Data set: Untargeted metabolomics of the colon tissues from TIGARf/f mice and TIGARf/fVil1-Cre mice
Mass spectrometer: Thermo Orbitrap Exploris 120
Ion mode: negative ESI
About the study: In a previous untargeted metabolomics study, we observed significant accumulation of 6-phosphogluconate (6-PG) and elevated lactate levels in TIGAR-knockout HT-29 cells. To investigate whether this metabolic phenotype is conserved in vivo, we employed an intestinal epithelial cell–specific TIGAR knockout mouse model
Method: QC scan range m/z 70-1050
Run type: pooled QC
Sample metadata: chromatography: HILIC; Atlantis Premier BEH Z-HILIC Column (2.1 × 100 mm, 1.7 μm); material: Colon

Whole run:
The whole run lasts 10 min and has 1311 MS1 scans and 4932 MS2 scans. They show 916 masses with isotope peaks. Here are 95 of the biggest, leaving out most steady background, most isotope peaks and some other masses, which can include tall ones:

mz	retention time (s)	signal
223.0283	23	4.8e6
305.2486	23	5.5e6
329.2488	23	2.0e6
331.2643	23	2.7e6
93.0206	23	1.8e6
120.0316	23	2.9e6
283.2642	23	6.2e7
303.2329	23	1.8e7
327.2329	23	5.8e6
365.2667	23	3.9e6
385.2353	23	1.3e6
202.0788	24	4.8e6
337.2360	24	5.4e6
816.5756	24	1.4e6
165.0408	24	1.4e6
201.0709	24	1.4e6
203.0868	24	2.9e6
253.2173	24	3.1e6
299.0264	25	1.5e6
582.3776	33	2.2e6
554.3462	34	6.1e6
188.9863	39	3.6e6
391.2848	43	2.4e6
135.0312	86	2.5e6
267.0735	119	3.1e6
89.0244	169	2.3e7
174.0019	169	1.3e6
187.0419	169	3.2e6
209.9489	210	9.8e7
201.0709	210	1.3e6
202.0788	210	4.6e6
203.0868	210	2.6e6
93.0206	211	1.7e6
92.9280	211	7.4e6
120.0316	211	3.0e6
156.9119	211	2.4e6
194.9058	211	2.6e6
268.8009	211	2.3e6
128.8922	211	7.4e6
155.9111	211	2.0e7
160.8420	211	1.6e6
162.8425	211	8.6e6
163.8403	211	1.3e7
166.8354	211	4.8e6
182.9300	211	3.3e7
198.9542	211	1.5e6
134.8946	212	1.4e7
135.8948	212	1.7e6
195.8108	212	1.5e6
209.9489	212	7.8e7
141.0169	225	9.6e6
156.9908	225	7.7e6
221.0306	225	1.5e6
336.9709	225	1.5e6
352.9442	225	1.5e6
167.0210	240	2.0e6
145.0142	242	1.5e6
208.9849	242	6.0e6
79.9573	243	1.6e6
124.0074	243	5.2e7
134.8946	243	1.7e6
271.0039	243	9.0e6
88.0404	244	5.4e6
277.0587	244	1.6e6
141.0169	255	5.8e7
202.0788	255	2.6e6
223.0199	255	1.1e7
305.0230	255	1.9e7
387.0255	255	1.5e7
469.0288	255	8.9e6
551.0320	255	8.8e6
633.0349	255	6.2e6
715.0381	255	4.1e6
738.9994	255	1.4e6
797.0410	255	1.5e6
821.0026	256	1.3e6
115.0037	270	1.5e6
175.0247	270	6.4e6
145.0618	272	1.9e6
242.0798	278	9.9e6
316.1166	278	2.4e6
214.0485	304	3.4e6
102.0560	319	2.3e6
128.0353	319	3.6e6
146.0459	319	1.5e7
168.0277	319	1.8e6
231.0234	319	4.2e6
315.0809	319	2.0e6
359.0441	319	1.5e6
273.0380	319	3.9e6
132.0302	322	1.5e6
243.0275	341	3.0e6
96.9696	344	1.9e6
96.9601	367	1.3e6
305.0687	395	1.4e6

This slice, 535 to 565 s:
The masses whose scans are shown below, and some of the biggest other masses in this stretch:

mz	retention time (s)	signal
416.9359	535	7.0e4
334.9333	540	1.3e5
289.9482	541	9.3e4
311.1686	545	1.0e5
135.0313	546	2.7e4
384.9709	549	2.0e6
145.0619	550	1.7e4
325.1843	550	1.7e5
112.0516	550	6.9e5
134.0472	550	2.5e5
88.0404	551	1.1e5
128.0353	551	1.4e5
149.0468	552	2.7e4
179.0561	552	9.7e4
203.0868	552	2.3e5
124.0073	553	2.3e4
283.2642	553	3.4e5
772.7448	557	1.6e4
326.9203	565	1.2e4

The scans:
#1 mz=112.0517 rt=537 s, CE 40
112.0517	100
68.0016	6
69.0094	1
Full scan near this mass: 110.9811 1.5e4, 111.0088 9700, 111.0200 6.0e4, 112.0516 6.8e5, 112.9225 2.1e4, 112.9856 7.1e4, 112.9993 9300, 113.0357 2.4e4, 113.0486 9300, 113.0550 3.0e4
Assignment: Likely formula C4H7N3O ([M-H]-, ion C4H6N3O-).
Assigned peaks: 68.0016: C2N2O-•; 69.0094: C2HN2O- (C2H5N lost); 112.0517: C4H6N3O- precursor
Ranked candidates for C4H7N3O [M-H]-: 3-cyano-1,1-dimethylurea, CN(C)C(=O)NC#N: 19%; Creatinine, CN1CC(=O)NC1=N: 13%; something else: 68%

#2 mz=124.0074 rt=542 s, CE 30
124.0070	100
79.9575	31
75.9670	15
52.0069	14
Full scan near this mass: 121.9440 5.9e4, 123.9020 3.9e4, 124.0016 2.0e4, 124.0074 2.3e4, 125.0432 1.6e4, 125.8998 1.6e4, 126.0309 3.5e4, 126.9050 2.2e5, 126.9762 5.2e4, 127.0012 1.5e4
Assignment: Likely formula C2H7NO3S ([M-H]-, ion C2H6NO3S-).
Ranked candidates for C2H7NO3S [M-H]-: Taurine, NCCS(=O)(=O)O: 49%; dimethylsulfamic acid, CN(C)S(=O)(=O)O: 5%; N-hydroxyethanesulfonimidic acid, CCS(=O)(O)=NO: 4%; 1-aminoethanesulfonic acid, CC(N)S(=O)(=O)O: 3%; something else: 39%

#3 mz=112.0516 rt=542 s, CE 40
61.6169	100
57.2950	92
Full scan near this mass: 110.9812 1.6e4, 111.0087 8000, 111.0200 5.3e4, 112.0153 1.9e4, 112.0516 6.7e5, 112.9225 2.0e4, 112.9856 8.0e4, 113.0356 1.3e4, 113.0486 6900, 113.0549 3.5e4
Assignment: Ion formula C4H6N3O-; adduct and structure open. This scan alone may not settle the call. Much of the strong signal is not assigned to this ion.

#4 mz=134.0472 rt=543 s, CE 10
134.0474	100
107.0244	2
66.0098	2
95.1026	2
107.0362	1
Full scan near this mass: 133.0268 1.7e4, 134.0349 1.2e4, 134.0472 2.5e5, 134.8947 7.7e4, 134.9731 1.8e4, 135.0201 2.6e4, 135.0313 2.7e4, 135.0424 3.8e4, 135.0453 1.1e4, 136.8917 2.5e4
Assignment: Ion formula C5H4N5-; adduct and structure open.
Assigned peaks: 107.0362: C4H3N4- (HCN lost); 134.0474: C5H4N5- precursor

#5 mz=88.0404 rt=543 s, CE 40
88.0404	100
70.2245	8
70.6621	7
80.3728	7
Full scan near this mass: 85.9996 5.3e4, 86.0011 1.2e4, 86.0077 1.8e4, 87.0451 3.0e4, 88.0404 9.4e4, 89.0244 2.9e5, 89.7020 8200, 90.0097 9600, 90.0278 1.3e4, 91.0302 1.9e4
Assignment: Ion formula probably C3H6NO2-. This scan alone may not settle the call.

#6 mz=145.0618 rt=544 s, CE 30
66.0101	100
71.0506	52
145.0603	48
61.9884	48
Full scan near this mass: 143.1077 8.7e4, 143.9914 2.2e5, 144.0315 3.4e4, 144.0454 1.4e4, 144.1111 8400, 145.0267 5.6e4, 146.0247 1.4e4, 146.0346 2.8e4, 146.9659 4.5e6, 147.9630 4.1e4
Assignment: Ion formula C5H9N2O3-; adduct and structure open.

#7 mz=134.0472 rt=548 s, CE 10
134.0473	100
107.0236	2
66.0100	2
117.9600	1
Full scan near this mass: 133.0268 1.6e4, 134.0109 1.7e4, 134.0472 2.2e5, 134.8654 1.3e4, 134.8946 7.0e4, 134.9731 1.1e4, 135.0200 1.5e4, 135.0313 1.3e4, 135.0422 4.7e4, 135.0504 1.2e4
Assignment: Ion formula C5H4N5-; adduct and structure open.

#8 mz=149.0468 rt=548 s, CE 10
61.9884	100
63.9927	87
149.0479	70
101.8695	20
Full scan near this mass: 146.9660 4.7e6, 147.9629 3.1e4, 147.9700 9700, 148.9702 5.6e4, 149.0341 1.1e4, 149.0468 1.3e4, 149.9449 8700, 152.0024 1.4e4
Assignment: Ion formula probably C6H5N4O-. Much of the strong signal is not assigned to this ion. The spectrum may be mixed.

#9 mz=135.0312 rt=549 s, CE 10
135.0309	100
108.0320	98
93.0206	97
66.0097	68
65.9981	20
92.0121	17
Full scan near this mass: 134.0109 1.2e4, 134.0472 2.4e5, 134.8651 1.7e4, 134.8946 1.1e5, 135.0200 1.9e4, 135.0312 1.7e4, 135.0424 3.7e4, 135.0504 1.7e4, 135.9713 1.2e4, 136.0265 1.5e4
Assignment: Ion formula C5H3N4O-; adduct and structure open. The spectrum may be mixed.
Assigned peaks: 65.9981: C3NO- (C2H3N3 lost); 135.0309: C5H3N4O- precursor

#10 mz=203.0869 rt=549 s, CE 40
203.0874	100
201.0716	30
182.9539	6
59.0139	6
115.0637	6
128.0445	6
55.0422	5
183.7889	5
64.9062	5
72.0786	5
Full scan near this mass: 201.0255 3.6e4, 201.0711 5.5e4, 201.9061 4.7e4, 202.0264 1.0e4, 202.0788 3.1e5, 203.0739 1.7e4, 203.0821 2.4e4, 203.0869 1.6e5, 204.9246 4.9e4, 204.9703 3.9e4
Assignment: Low-mass fragments fit 59.0139 C2H3O2-. Candidate ion formulas, none certain: C16H11-, score 0.19.

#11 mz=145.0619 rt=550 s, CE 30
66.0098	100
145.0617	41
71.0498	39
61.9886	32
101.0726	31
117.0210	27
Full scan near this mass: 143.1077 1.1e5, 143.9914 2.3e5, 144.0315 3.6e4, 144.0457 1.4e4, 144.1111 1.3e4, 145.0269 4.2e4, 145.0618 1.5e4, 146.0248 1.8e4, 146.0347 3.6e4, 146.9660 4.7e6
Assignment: Ion formula C5H9N2O3-; adduct and structure open. The spectrum may be mixed.

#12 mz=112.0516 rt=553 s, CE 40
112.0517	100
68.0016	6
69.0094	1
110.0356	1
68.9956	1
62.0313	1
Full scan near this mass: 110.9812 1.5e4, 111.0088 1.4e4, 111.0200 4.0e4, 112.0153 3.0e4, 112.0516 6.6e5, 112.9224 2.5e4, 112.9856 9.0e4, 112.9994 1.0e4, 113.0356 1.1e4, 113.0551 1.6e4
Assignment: Likely formula C4H7N3O ([M-H]-, ion C4H6N3O-).
Assigned peaks: 68.0016: C2N2O-•; 69.0094: C2HN2O- (C2H5N lost); 112.0517: C4H6N3O- precursor
Ranked candidates for C4H7N3O [M-H]-: Creatinine, CN1CC(=O)NC1=N: 16%; 3-cyano-1,1-dimethylurea, CN(C)C(=O)NC#N: 16%; something else: 68%

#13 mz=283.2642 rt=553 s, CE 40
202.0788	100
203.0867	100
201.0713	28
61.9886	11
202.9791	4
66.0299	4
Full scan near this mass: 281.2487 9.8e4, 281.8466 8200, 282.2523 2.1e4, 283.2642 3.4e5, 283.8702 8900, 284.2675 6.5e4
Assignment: Ion formula C18H35O2-; adduct and structure open. Much of the strong signal is not assigned to this ion.

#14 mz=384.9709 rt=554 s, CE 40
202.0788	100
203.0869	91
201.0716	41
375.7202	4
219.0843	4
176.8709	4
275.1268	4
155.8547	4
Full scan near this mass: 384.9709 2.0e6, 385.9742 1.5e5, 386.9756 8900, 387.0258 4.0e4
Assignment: Candidate ion formulas, none certain: C16H11Cl2O5S-, score 0.21.

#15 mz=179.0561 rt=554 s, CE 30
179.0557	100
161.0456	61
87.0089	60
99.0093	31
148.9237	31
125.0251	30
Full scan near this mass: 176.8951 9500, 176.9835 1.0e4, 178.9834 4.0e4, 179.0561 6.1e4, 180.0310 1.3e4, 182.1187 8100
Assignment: Likely formula C6H12O6 ([M-H]-, ion C6H11O6-).
Assigned peaks: 87.0089: C3H3O3- (C3H8O3 lost); 99.0093: C4H3O3-; 125.0251: C6H5O3- (3 H2O lost); 161.0456: C6H9O5- (H2O lost); 179.0557: C6H11O6- precursor
Ranked candidates for C6H12O6 [M-H]-: myo-Inositol, OC1C(O)C(O)C(O)C(O)C1O: 34%; something else: 66%

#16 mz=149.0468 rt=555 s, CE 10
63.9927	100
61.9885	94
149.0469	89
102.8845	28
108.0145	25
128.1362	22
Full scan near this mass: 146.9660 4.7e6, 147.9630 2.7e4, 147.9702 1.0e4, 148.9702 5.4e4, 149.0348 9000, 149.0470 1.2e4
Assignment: Ion formula probably C6H5N4O-. The spectrum may be mixed.

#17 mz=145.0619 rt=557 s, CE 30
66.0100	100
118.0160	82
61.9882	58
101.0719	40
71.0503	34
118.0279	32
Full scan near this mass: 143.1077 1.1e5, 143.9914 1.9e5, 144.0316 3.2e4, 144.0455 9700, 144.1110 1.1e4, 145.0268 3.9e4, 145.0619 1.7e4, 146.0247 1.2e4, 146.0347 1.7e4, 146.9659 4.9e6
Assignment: Ion formula C5H9N2O3-; adduct and structure open. The spectrum may be mixed.

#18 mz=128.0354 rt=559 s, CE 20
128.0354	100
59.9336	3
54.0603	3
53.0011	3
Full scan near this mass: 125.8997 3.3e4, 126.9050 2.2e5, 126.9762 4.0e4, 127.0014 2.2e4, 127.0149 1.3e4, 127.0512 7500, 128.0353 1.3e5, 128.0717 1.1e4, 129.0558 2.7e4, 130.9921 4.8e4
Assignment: Ion formula probably C5H6NO3-.

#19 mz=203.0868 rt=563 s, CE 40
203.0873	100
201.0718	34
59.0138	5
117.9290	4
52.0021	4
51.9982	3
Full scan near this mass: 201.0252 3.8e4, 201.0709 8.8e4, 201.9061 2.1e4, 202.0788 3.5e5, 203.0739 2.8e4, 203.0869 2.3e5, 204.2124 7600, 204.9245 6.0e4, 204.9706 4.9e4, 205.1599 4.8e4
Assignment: Ion formula probably C16H11-.

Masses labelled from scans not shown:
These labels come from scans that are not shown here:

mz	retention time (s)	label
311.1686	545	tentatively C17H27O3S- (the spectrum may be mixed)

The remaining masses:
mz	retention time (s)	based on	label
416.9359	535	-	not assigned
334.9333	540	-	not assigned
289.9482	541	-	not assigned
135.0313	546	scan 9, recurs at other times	C5H3N4O- (the spectrum may be mixed) (perhaps background, or a peak's tail)
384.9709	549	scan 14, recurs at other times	not assigned (perhaps background, or a peak's tail)
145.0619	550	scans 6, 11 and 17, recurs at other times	probably C5H9N2O3- (perhaps background, or a peak's tail)
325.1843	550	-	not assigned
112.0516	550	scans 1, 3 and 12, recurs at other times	probably C4H7N3O [M-H]- (perhaps background, or a peak's tail)
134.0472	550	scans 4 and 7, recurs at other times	C5H4N5- (perhaps background, or a peak's tail)
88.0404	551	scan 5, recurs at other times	tentatively C3H6NO2- (perhaps background, or a peak's tail)
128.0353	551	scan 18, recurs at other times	tentatively C5H6NO3- (perhaps background, or a peak's tail)
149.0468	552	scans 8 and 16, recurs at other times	tentatively C6H5N4O- (the spectrum may be mixed) (perhaps background, or a peak's tail)
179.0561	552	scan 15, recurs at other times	probably C6H12O6 [M-H]- (perhaps background, or a peak's tail)
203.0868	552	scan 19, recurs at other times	tentatively C16H11- (perhaps background, or a peak's tail)
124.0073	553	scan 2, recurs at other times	probably C2H7NO3S [M-H]- (perhaps background, or a peak's tail)
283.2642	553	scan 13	probably C18H35O2- (the spectrum may be mixed)
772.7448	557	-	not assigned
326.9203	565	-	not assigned